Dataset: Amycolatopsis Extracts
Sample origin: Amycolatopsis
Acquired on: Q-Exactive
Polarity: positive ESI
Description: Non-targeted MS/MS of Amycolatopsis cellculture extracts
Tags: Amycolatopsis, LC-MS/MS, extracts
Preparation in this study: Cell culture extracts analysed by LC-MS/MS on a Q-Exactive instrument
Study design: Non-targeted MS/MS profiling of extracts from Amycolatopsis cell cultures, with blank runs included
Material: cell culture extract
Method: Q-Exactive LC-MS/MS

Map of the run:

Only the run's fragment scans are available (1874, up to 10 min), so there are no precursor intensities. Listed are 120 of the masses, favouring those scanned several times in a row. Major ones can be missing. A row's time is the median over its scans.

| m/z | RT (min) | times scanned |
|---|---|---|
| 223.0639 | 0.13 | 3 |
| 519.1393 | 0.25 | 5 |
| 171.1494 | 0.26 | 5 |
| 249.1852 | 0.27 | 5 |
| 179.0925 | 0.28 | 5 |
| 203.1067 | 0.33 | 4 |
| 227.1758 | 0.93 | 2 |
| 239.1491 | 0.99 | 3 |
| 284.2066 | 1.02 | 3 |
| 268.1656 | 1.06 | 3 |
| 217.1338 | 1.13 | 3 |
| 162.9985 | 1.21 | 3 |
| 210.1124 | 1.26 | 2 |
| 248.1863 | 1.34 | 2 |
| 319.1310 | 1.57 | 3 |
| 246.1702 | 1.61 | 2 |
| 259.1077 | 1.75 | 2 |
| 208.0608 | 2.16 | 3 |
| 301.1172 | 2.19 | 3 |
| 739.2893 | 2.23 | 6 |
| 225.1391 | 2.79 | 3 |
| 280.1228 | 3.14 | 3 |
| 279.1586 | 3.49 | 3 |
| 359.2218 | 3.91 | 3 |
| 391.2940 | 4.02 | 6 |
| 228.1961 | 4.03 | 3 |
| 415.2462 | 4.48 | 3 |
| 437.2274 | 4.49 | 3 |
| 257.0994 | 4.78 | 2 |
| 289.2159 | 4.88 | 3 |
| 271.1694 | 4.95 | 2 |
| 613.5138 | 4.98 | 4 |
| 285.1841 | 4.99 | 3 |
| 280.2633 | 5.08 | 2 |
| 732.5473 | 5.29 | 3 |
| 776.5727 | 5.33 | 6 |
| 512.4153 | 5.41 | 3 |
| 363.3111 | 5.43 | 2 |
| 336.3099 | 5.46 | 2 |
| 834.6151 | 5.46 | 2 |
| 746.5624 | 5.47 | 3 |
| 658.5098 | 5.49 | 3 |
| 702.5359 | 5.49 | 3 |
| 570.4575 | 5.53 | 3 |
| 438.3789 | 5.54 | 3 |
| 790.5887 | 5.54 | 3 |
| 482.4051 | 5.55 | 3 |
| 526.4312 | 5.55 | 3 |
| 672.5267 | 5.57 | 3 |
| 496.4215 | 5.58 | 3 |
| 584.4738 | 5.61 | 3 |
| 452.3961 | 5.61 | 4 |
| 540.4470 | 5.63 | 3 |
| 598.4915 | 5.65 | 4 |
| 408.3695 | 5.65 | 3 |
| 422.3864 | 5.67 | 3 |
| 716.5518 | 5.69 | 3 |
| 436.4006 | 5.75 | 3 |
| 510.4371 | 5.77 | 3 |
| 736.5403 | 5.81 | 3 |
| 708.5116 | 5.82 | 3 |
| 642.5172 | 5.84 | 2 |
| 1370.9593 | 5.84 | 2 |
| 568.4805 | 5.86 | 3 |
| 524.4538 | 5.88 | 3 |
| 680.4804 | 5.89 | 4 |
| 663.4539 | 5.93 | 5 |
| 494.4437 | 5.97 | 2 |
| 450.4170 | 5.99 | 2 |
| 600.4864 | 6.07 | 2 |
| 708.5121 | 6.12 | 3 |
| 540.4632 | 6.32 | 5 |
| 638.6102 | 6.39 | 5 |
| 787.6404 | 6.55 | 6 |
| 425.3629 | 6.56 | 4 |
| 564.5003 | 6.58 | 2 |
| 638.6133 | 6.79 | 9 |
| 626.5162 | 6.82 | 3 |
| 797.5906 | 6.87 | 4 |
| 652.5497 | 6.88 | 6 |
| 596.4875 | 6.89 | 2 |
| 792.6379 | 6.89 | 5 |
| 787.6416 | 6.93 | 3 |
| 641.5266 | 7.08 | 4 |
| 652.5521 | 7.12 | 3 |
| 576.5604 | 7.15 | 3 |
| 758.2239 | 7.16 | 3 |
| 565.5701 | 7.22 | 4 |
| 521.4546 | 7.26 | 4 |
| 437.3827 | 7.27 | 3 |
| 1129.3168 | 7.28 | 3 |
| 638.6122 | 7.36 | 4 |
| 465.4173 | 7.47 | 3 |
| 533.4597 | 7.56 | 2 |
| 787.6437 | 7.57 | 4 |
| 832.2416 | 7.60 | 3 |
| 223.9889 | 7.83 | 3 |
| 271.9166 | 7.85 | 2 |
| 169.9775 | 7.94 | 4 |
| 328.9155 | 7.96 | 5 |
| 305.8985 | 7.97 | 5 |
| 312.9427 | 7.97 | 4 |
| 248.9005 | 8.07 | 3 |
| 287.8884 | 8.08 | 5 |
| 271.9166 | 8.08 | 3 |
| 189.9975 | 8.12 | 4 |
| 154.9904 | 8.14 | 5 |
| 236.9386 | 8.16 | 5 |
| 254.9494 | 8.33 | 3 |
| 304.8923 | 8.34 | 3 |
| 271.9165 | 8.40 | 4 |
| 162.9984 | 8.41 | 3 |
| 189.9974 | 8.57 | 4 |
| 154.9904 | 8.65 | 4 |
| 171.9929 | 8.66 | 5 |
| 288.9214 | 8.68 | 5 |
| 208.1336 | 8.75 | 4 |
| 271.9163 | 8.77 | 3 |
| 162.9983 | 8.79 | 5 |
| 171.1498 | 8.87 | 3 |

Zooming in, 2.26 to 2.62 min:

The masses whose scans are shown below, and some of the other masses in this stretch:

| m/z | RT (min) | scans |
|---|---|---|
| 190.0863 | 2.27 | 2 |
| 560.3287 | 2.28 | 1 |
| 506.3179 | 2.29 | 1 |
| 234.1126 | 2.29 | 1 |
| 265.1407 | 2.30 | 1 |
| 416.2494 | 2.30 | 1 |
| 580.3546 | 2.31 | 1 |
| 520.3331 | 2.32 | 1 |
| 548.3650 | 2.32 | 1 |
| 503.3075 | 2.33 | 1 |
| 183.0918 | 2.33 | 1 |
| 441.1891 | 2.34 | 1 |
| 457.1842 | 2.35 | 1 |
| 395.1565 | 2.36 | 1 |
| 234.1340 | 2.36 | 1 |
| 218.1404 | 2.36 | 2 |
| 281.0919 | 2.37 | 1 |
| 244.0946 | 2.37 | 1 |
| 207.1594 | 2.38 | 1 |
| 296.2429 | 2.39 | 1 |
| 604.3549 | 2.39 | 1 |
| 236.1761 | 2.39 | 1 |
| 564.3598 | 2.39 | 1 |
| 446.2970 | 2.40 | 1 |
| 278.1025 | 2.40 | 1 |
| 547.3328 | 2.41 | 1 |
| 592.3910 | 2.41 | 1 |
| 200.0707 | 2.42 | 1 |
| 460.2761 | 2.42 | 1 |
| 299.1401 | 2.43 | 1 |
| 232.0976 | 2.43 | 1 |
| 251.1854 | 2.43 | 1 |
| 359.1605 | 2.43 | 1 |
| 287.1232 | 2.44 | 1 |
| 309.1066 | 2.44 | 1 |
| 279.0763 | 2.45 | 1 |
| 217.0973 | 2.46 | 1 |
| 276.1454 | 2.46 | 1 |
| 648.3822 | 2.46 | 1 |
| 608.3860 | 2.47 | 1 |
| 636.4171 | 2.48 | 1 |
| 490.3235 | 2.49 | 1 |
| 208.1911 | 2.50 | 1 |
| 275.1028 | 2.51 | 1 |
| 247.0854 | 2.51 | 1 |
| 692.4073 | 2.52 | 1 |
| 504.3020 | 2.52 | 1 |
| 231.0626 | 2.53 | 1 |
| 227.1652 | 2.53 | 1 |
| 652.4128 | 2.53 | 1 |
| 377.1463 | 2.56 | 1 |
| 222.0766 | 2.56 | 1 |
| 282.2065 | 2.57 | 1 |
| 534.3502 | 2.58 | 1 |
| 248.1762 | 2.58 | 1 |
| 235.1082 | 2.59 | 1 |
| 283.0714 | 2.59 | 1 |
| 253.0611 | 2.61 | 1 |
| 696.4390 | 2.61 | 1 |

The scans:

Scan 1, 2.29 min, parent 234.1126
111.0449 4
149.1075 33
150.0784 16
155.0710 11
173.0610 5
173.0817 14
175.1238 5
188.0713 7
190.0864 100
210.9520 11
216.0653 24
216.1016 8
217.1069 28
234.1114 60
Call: Ion formula probably C13H16NO3+.

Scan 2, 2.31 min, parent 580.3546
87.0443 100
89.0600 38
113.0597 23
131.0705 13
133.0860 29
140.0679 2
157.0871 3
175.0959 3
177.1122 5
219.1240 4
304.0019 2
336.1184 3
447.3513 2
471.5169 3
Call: Ion formula probably C24H54NO14+.
Ranked candidates for C24H50O14 [M+NH4]+: OCCOCCOCCOCCOCCOCCOCCOCCOCCOCCOCCOCCOO: 0.20; OCCOCCOCCOCCOCCOCCOOCCOCCOCCOCCOCCOCCO: 0.04; something else: 0.76
Peak formulas, by exact mass: 177.1122: C8H17O4+; 133.0860: C6H13O3+; 131.0705: C6H11O3+; 113.0597: C6H9O2+; 89.0600: C4H9O2+; 87.0443: C4H7O2+

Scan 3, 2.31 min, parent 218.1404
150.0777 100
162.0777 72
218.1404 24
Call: Tentatively 9-methyl-N-(3-methylbut-2-enyl)purin-6-amine, CC(C)=CCNc1ncnc2c1ncn2C (C11H15N5, [M+H]+).
Ranked candidates for C11H15N5 [M+H]+: 9-methyl-N-(3-methylbut-2-enyl)purin-6-amine, CC(C)=CCNc1ncnc2c1ncn2C: 0.51; CC(C)=CCNc1ncnc2c1cnn2C: 0.07; 7-methyl-N-(3-methylbut-2-enyl)purin-6-amine, CC(C)=CCNc1ncnc2ncn(C)c12: 0.07; something else: 0.35
Peak formulas, by exact mass: 218.1404: C11H16N5+ precursor; 162.0777: C7H8N5+ loss of C4H8; 150.0777: C6H8N5+ loss of C5H8

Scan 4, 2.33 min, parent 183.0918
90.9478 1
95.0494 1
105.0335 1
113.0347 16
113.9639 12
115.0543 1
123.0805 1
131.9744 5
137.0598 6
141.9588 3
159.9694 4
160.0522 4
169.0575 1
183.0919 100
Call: Ion formula probably C12H11N2+. This spectrum alone may not be enough to confirm it.

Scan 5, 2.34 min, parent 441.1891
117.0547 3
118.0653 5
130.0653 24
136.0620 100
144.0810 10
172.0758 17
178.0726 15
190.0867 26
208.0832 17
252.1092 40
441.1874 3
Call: Ion C21H25N6O5+, likely [M+H]+ of C21H24N6O5; structure open. Likely class: Purine nucleosides.
Peak formulas, by exact mass: 441.1874: C21H25N6O5+ precursor; 252.1092: C10H14N5O3+; 208.0832: C8H10N5O2+; 190.0867: C11H12NO2+; 178.0726: C7H8N5O+; 172.0758: C11H10NO+; 144.0810: C10H10N+; 136.0620: C5H6N5+; 130.0653: C9H8N+; 118.0653: C8H8N+

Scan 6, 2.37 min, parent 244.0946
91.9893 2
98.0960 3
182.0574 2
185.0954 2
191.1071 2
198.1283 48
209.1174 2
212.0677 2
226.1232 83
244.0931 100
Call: Ion formula probably C12H15NNaO3+. Another ion of the same compound would help confirm this.

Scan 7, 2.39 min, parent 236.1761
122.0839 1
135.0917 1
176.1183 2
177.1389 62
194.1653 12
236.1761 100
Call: Composition C13H22N3O+; not identified further.
Peak formulas, by exact mass: 236.1761: C13H22N3O+ precursor; 194.1653: C11H20N3+ loss of C2H2O; 177.1389: C11H17N2+ loss of C2H5NO

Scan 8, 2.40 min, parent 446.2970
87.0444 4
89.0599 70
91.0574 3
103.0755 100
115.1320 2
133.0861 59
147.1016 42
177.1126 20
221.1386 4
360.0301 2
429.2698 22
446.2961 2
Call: Ion C19H44NO10+, likely [M+NH4]+ of C19H40O10; structure open.
Ranked candidates for C19H40O10 [M+NH4]+: nonaethylene glycol monomethyl ether, COCCOCCOCCOCCOCCOCCOCCOCCOCCO: 0.50; something else: 0.50
Peak formulas, by exact mass: 446.2961: C19H44NO10+ precursor; 429.2698: C19H41O10+ loss of NH3; 221.1386: C10H21O5+; 177.1126: C8H17O4+; 147.1016: C7H15O3+; 133.0861: C6H13O3+; 103.0755: C5H11O2+; 89.0599: C4H9O2+

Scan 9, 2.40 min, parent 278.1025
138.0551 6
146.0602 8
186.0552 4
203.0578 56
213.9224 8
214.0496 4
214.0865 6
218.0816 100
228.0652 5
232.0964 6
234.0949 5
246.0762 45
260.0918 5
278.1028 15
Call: Ion C14H16NO5+, likely [M+H]+ of C14H15NO5; structure open.
Peak formulas, by exact mass: 278.1028: C14H16NO5+ precursor; 260.0918: C14H14NO4+ loss of H2O; 246.0762: C13H12NO4+ loss of CH4O; 232.0964: C13H14NO3+ loss of CH2O2; 228.0652: C13H10NO3+; 218.0816: C12H12NO3+ loss of C2H4O2; 214.0865: C13H12NO2+ loss of CH2O2 + H2O; 214.0496: C12H8NO3+; 203.0578: C11H9NO3+•; 186.0552: C11H8NO2+ loss of C3H8O3; 146.0602: C9H8NO+; 138.0551: C7H8NO2+

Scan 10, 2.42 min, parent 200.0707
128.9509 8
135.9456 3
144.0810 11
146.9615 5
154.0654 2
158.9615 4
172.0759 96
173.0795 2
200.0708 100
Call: Composition C12H10NO2+; not identified further.
Peak formulas, by exact mass: 200.0708: C12H10NO2+ precursor; 172.0759: C11H10NO+ loss of CO; 144.0810: C10H10N+ loss of C2O2

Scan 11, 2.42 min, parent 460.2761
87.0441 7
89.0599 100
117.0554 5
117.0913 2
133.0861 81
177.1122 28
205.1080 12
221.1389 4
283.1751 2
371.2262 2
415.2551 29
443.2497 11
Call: Ion C19H42NO11+, likely [M+NH4]+ of C19H38O11; structure open.
Ranked candidates for C19H38O11 [M+NH4]+: O=COCCOCCOCCOCCOCCOCCOCCOCCOCCO (in silico): 0.18; O=C(O)CCOCCOCCOCCOCCOCCOCCOCCOCCO: 0.12; something else: 0.70
Peak formulas, by exact mass: 443.2497: C19H39O11+ loss of NH3; 415.2551: C18H39O10+ loss of CH3NO; 205.1080: C9H17O5+; 177.1122: C8H17O4+; 133.0861: C6H13O3+; 117.0554: C5H9O3+; 89.0599: C4H9O2+; 87.0441: C4H7O2+

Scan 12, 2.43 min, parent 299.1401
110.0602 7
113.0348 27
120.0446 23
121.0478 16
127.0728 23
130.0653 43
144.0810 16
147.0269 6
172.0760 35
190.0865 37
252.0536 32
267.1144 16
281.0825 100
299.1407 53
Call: Precursor loses CH4O to 267.1144. Small ions: 144.0810 C10H10N+, 130.0653 C9H8N+, 113.0348 C4H5N2O2+. Commonly read as 130.0653 (indole methylene), though other structures fit. Formula: undetermined. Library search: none.

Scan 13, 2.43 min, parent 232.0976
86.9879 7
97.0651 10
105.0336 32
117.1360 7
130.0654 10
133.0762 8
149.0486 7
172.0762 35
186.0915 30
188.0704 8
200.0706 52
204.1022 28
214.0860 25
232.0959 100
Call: Ion formula probably C13H14NO3+.
Ranked candidates for C13H13NO3 [M+H]+: 5-(1H-indol-3-yl)-2-oxopentanoic acid, O=C(O)C(=O)CCCc1c[nH]c2ccccc12: 0.12; something else: 0.88
Peak formulas, by exact mass: 232.0959: C13H14NO3+ precursor; 214.0860: C13H12NO2+ loss of H2O; 204.1022: C12H14NO2+ loss of CO; 200.0706: C12H10NO2+ loss of CH4O; 188.0704: C11H10NO2+ loss of C2H4O; 186.0915: C12H12NO+ loss of CH2O2; 172.0762: C11H10NO+ loss of C2H4O2; 130.0654: C9H8N+; 105.0336: C7H5O+; 97.0651: C6H9O+

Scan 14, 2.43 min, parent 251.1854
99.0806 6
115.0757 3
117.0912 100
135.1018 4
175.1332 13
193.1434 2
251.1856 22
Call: Composition C12H27O5+; not identified further.
Peak formulas, by exact mass: 251.1856: C12H27O5+ precursor; 175.1332: C9H19O3+ loss of C3H8O2; 135.1018: C6H15O3+; 117.0912: C6H13O2+; 99.0806: C6H11O+

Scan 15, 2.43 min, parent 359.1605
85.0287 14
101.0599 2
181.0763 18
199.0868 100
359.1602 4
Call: Ion formula probably C19H23N2O5+.
Ranked candidates for C19H22N2O5 [M+H]+: CCOC(=O)C(=CNc1cc(OC)ccc1-n1cccc1)C(=O)OCC: 0.12; something else: 0.88
Peak formulas, by exact mass: 359.1602: C19H23N2O5+ precursor; 199.0868: C12H11N2O+; 181.0763: C12H9N2+; 85.0287: C4H5O2+

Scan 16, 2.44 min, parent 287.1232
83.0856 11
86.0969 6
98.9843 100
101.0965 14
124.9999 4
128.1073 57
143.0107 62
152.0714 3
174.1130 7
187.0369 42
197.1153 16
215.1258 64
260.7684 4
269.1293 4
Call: Small ions: 174.1130 C8H16NO3+, 128.1073 C7H14NO+, 101.0965 C6H13O+, 86.0969 C5H12N+, 83.0856 C6H11+. Formula: undetermined. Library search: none.

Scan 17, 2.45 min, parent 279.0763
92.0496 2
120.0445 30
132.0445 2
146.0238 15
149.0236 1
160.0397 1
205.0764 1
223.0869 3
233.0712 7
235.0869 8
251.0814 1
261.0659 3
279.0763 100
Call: Composition C16H11N2O3+; not identified further.
Peak formulas, by exact mass: 279.0763: C16H11N2O3+ precursor; 261.0659: C16H9N2O2+ loss of H2O; 235.0869: C15H11N2O+ loss of CO2; 233.0712: C15H9N2O+ loss of CH2O2; 223.0869: C14H11N2O+ loss of C2O2; 132.0445: C8H6NO+; 120.0445: C7H6NO+; 92.0496: C6H6N+

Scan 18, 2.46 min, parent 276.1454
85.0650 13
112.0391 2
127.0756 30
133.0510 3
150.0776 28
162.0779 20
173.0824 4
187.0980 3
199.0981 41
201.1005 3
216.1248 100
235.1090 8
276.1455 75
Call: Precursor loses C2H4O2 to 216.1248. Small ions: 127.0756 C7H11O2+, 85.0650 C5H9O+. Formula: undetermined. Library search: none.

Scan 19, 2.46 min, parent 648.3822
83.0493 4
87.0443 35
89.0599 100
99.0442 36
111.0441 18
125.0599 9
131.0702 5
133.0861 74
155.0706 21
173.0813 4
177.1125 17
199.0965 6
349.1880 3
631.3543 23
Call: Ion C28H58NO15+, likely [M+NH4]+ of C28H54O15; structure open.
Ranked candidates for C28H54O15 [M+NH4]+: OCCOCCOCCOCCOCCOCCOC1COC2C(OCCOCCOCCOCCOCCO)COC12 (in silico): 0.14; something else: 0.86
Peak formulas, by exact mass: 631.3543: C28H55O15+ loss of NH3; 199.0965: C10H15O4+; 177.1125: C8H17O4+; 173.0813: C8H13O4+; 155.0706: C8H11O3+; 133.0861: C6H13O3+; 131.0702: C6H11O3+; 125.0599: C7H9O2+; 111.0441: C6H7O2+; 99.0442: C5H7O2+; 89.0599: C4H9O2+; 87.0443: C4H7O2+; 83.0493: C5H7O+

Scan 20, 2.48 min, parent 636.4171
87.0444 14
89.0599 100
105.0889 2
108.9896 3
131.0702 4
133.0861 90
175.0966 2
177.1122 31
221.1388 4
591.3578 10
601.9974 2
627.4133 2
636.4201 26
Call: Ion C28H62NO14+, likely [M+NH4]+ of C28H58O14; structure open. Likely class: Organooxygen compounds.
Ranked candidates for C28H58O14 [M+NH4]+: CCOCCOCCOCCOCCOCCOCCOCCOCCOCCOCCOCCOCCOCCO: 0.19; OCCOCCOCCOCCOCCOCCOCCCCOCCOCCOCCOCCOCCOCCO (in silico): 0.13; something else: 0.68
Peak formulas, by exact mass: 636.4201: C28H62NO14+ precursor; 591.3578: C26H55O14+ loss of C2H7N; 177.1122: C8H17O4+; 133.0861: C6H13O3+; 89.0599: C4H9O2+; 87.0444: C4H7O2+

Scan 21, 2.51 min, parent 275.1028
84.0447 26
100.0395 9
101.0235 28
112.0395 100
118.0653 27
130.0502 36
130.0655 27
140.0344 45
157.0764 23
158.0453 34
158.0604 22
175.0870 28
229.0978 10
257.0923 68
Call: Ion C14H15N2O4+, likely [M+H]+ of C14H14N2O4; structure open.
Ranked candidates for C14H14N2O4 [M+H]+: O=C(O)CCC(=O)NCC(=O)c1c[nH]c2ccccc12 (in silico): 0.22; something else: 0.78
Peak formulas, by exact mass: 257.0923: C14H13N2O3+ loss of H2O; 229.0978: C13H13N2O2+ loss of CH2O2; 175.0870: C10H11N2O+; 158.0604: C10H8NO+; 158.0453: C6H8NO4+; 157.0764: C10H9N2+; 140.0344: C6H6NO3+; 130.0655: C9H8N+; 130.0502: C5H8NO3+; 118.0653: C8H8N+; 112.0395: C5H6NO2+; 101.0235: C4H5O3+; 100.0395: C4H6NO2+; 84.0447: C4H6NO+

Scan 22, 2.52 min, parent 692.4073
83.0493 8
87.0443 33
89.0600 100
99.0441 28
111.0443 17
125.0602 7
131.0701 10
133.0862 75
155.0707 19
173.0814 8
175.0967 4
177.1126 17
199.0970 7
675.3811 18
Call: Ion C30H62NO16+, likely [M+NH4]+ of C30H58O16; structure open.
Peak formulas, by exact mass: 675.3811: C30H59O16+ loss of NH3; 199.0970: C10H15O4+; 177.1126: C8H17O4+; 173.0814: C8H13O4+; 155.0707: C8H11O3+; 133.0862: C6H13O3+; 131.0701: C6H11O3+; 125.0602: C7H9O2+; 111.0443: C6H7O2+; 99.0441: C5H7O2+; 89.0600: C4H9O2+; 87.0443: C4H7O2+; 83.0493: C5H7O+

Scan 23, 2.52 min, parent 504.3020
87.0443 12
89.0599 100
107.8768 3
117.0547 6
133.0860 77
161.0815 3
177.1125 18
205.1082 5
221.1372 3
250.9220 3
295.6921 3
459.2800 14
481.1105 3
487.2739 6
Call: Ion C21H46NO12+, likely [M+NH4]+ of C21H42O12; structure open.
Ranked candidates for C21H42O12 [M+NH4]+: O=C(O)CCOCCOCCOCCOCCOCCOCCOCCOCCOCCO: 0.15; COC(=O)COCCOCCOCCOCCOCCOCCOCCOCCOCCO: 0.07; something else: 0.78
Peak formulas, by exact mass: 487.2739: C21H43O12+ loss of NH3; 459.2800: C20H43O11+ loss of CH3NO; 205.1082: C9H17O5+; 177.1125: C8H17O4+; 133.0860: C6H13O3+; 117.0547: C5H9O3+; 89.0599: C4H9O2+; 87.0443: C4H7O2+

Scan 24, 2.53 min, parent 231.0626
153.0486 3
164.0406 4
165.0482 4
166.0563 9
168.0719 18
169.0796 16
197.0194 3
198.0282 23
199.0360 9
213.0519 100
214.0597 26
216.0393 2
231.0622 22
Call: Ion C9H15N2OS2+, likely [M+H]+ of C9H14N2OS2; structure open.
Peak formulas, by exact mass: 231.0622: C9H15N2OS2+ precursor; 214.0597: C9H14N2S2+•; 213.0519: C9H13N2S2+ loss of H2O; 199.0360: C8H11N2S2+ loss of CH4O; 198.0282: C8H10N2S2+•; 169.0796: C8H13N2S+ loss of CH2OS; 168.0719: C8H12N2S+•

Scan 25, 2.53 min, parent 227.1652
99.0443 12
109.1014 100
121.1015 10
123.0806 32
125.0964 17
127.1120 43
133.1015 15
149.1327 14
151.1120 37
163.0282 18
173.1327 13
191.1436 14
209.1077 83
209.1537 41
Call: Ion C13H23O3+, likely [M+H]+ of C13H22O3; structure open.
Peak formulas, by exact mass: 209.1537: C13H21O2+ loss of H2O; 191.1436: C13H19O+ loss of 2 H2O; 173.1327: C13H17+ loss of 3 H2O; 151.1120: C10H15O+ loss of C3H8O2; 149.1327: C11H17+ loss of C2H6O3; 133.1015: C10H13+; 127.1120: C8H15O+; 125.0964: C8H13O+; 123.0806: C8H11O+; 121.1015: C9H13+; 109.1014: C8H13+; 99.0443: C5H7O2+

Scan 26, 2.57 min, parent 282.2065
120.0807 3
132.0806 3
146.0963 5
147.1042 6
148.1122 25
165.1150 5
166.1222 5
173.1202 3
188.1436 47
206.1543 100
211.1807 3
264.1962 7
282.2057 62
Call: Ion C16H28NO3+, likely [M+H]+ of C16H27NO3; structure open.
Peak formulas, by exact mass: 282.2057: C16H28NO3+ precursor; 264.1962: C16H26NO2+ loss of H2O; 206.1543: C13H20NO+ loss of C3H8O2; 188.1436: C13H18N+; 166.1222: C10H16NO+; 148.1122: C10H14N+; 146.0963: C10H12N+

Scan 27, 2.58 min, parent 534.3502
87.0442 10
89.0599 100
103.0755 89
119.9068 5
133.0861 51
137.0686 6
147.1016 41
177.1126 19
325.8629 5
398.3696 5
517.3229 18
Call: [M+NH4]+ of C23H48O12, probably COCCOCCOCCOCCOCCOCCOCCOCCOCCOCCOCCO. Likely class: Organooxygen compounds.
Ranked candidates for C23H48O12 [M+NH4]+: COCCOCCOCCOCCOCCOCCOCCOCCOCCOCCOCCO: 0.77; something else: 0.23
Peak formulas, by exact mass: 517.3229: C23H49O12+ loss of NH3; 177.1126: C8H17O4+; 147.1016: C7H15O3+; 133.0861: C6H13O3+; 103.0755: C5H11O2+; 89.0599: C4H9O2+; 87.0442: C4H7O2+

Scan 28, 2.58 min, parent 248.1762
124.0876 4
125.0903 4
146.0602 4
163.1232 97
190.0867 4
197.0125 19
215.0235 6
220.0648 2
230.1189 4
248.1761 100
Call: Small ions: 163.1232 C10H15N2+. Formula candidates: C14H22N3O+, score 0.21. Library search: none.

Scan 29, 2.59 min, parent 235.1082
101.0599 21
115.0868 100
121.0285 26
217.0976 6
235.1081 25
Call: Ion C12H15N2O3+, likely [M+H]+ of C12H14N2O3; structure open.
Ranked candidates for C12H14N2O3 [M+H]+: 2-hydroxy-N-(2-oxopiperidin-3-yl)benzamide, O=C(NC1CCCNC1=O)c1ccccc1O: 0.45; 4-hydroxy-N-(2-oxopiperidin-3-yl)benzamide, O=C(NC1CCCNC1=O)c1ccc(O)cc1: 0.04; something else: 0.51
Peak formulas, by exact mass: 235.1081: C12H15N2O3+ precursor; 217.0976: C12H13N2O2+ loss of H2O; 121.0285: C7H5O2+; 115.0868: C5H11N2O+; 101.0599: C5H9O2+

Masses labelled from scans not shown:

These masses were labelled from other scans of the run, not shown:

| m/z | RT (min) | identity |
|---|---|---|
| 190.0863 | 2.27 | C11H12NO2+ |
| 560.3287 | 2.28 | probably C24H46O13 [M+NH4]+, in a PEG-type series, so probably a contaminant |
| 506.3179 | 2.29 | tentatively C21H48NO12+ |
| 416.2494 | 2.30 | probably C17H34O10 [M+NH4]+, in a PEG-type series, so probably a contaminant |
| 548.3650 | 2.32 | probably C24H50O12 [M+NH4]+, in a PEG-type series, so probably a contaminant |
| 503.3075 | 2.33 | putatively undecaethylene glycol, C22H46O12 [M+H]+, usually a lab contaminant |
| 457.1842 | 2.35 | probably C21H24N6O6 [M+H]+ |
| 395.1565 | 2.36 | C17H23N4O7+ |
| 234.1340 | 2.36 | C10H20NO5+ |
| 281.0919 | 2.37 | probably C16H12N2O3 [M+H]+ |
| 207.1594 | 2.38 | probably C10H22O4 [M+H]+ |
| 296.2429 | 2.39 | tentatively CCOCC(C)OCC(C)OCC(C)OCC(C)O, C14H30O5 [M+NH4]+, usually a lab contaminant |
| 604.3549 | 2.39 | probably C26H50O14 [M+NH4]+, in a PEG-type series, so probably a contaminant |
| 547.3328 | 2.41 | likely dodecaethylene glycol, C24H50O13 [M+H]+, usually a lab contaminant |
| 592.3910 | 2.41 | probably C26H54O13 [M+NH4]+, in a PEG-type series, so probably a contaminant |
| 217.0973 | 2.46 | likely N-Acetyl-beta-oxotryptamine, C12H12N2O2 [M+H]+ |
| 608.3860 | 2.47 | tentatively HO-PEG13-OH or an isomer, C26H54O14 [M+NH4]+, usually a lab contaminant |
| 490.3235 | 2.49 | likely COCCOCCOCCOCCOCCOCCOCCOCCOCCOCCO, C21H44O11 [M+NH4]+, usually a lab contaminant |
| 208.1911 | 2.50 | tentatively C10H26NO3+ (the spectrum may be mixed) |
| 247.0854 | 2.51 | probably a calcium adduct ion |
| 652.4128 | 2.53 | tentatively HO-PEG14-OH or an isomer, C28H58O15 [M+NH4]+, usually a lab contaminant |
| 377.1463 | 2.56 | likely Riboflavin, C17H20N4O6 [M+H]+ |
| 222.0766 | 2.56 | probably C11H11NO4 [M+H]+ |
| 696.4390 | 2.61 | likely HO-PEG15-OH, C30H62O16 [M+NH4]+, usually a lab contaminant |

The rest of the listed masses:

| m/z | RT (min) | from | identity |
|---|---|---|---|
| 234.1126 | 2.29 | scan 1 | tentatively C13H16NO3+ |
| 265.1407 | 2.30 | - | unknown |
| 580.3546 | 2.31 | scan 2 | tentatively C24H54NO14+ |
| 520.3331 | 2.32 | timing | probably [M+NH4]+ of the molecule that gives 503.3075 (putatively undecaethylene glycol), usually a lab contaminant |
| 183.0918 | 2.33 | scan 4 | tentatively C12H11N2+ |
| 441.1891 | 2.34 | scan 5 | probably C21H24N6O5 [M+H]+ |
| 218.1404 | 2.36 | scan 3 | tentatively 9-methyl-N-(3-methylbut-2-enyl)purin-6-amine, C11H15N5 [M+H]+ |
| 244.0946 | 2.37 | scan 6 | tentatively C12H15NNaO3+ |
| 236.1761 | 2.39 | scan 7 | C13H22N3O+ |
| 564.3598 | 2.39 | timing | probably [M+NH4]+ of the molecule that gives 547.3328 (likely dodecaethylene glycol), usually a lab contaminant |
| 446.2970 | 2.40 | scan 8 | probably C19H40O10 [M+NH4]+, in a PEG-type series, so probably a contaminant |
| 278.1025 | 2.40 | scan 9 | probably C14H15NO5 [M+H]+ |
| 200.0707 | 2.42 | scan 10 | C12H10NO2+ |
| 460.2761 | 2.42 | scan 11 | probably C19H38O11 [M+NH4]+, in a PEG-type series, so probably a contaminant |
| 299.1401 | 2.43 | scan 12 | unknown |
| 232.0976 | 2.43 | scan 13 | tentatively C13H14NO3+ |
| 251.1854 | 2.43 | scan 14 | C12H27O5+ |
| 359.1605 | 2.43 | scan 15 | tentatively C19H23N2O5+ |
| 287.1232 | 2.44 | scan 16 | unknown |
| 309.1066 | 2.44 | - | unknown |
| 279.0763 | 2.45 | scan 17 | C16H11N2O3+ |
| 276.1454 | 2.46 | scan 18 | unknown |
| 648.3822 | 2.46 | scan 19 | probably C28H54O15 [M+NH4]+, in a PEG-type series, so probably a contaminant |
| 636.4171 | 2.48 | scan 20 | probably C28H58O14 [M+NH4]+, in a PEG-type series, so probably a contaminant |
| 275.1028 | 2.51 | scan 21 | probably C14H14N2O4 [M+H]+ |
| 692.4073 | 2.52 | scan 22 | probably C30H58O16 [M+NH4]+, in a PEG-type series, so probably a contaminant |
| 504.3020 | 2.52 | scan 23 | probably C21H42O12 [M+NH4]+, in a PEG-type series, so probably a contaminant |
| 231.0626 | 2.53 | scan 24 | probably C9H14N2OS2 [M+H]+ |
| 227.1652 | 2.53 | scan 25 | probably C13H22O3 [M+H]+ |
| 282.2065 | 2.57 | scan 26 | probably C16H27NO3 [M+H]+ |
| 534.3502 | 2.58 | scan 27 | likely COCCOCCOCCOCCOCCOCCOCCOCCOCCOCCOCCO, C23H48O12 [M+NH4]+, usually a lab contaminant |
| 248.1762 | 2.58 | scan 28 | unknown |
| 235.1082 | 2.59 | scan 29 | probably C12H14N2O3 [M+H]+ |
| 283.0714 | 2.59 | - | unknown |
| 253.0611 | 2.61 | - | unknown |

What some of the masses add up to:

- At 2.33 min, 2 masses probably come from one molecule, putatively undecaethylene glycol (C22H46O12), usually a lab contaminant: 503.3075 [M+H]+ and 520.3331 [M+NH4]+.
- At 2.41 min, 2 masses probably come from one molecule, likely dodecaethylene glycol (C24H50O13), usually a lab contaminant: 547.3328 [M+H]+ and 564.3598 [M+NH4]+.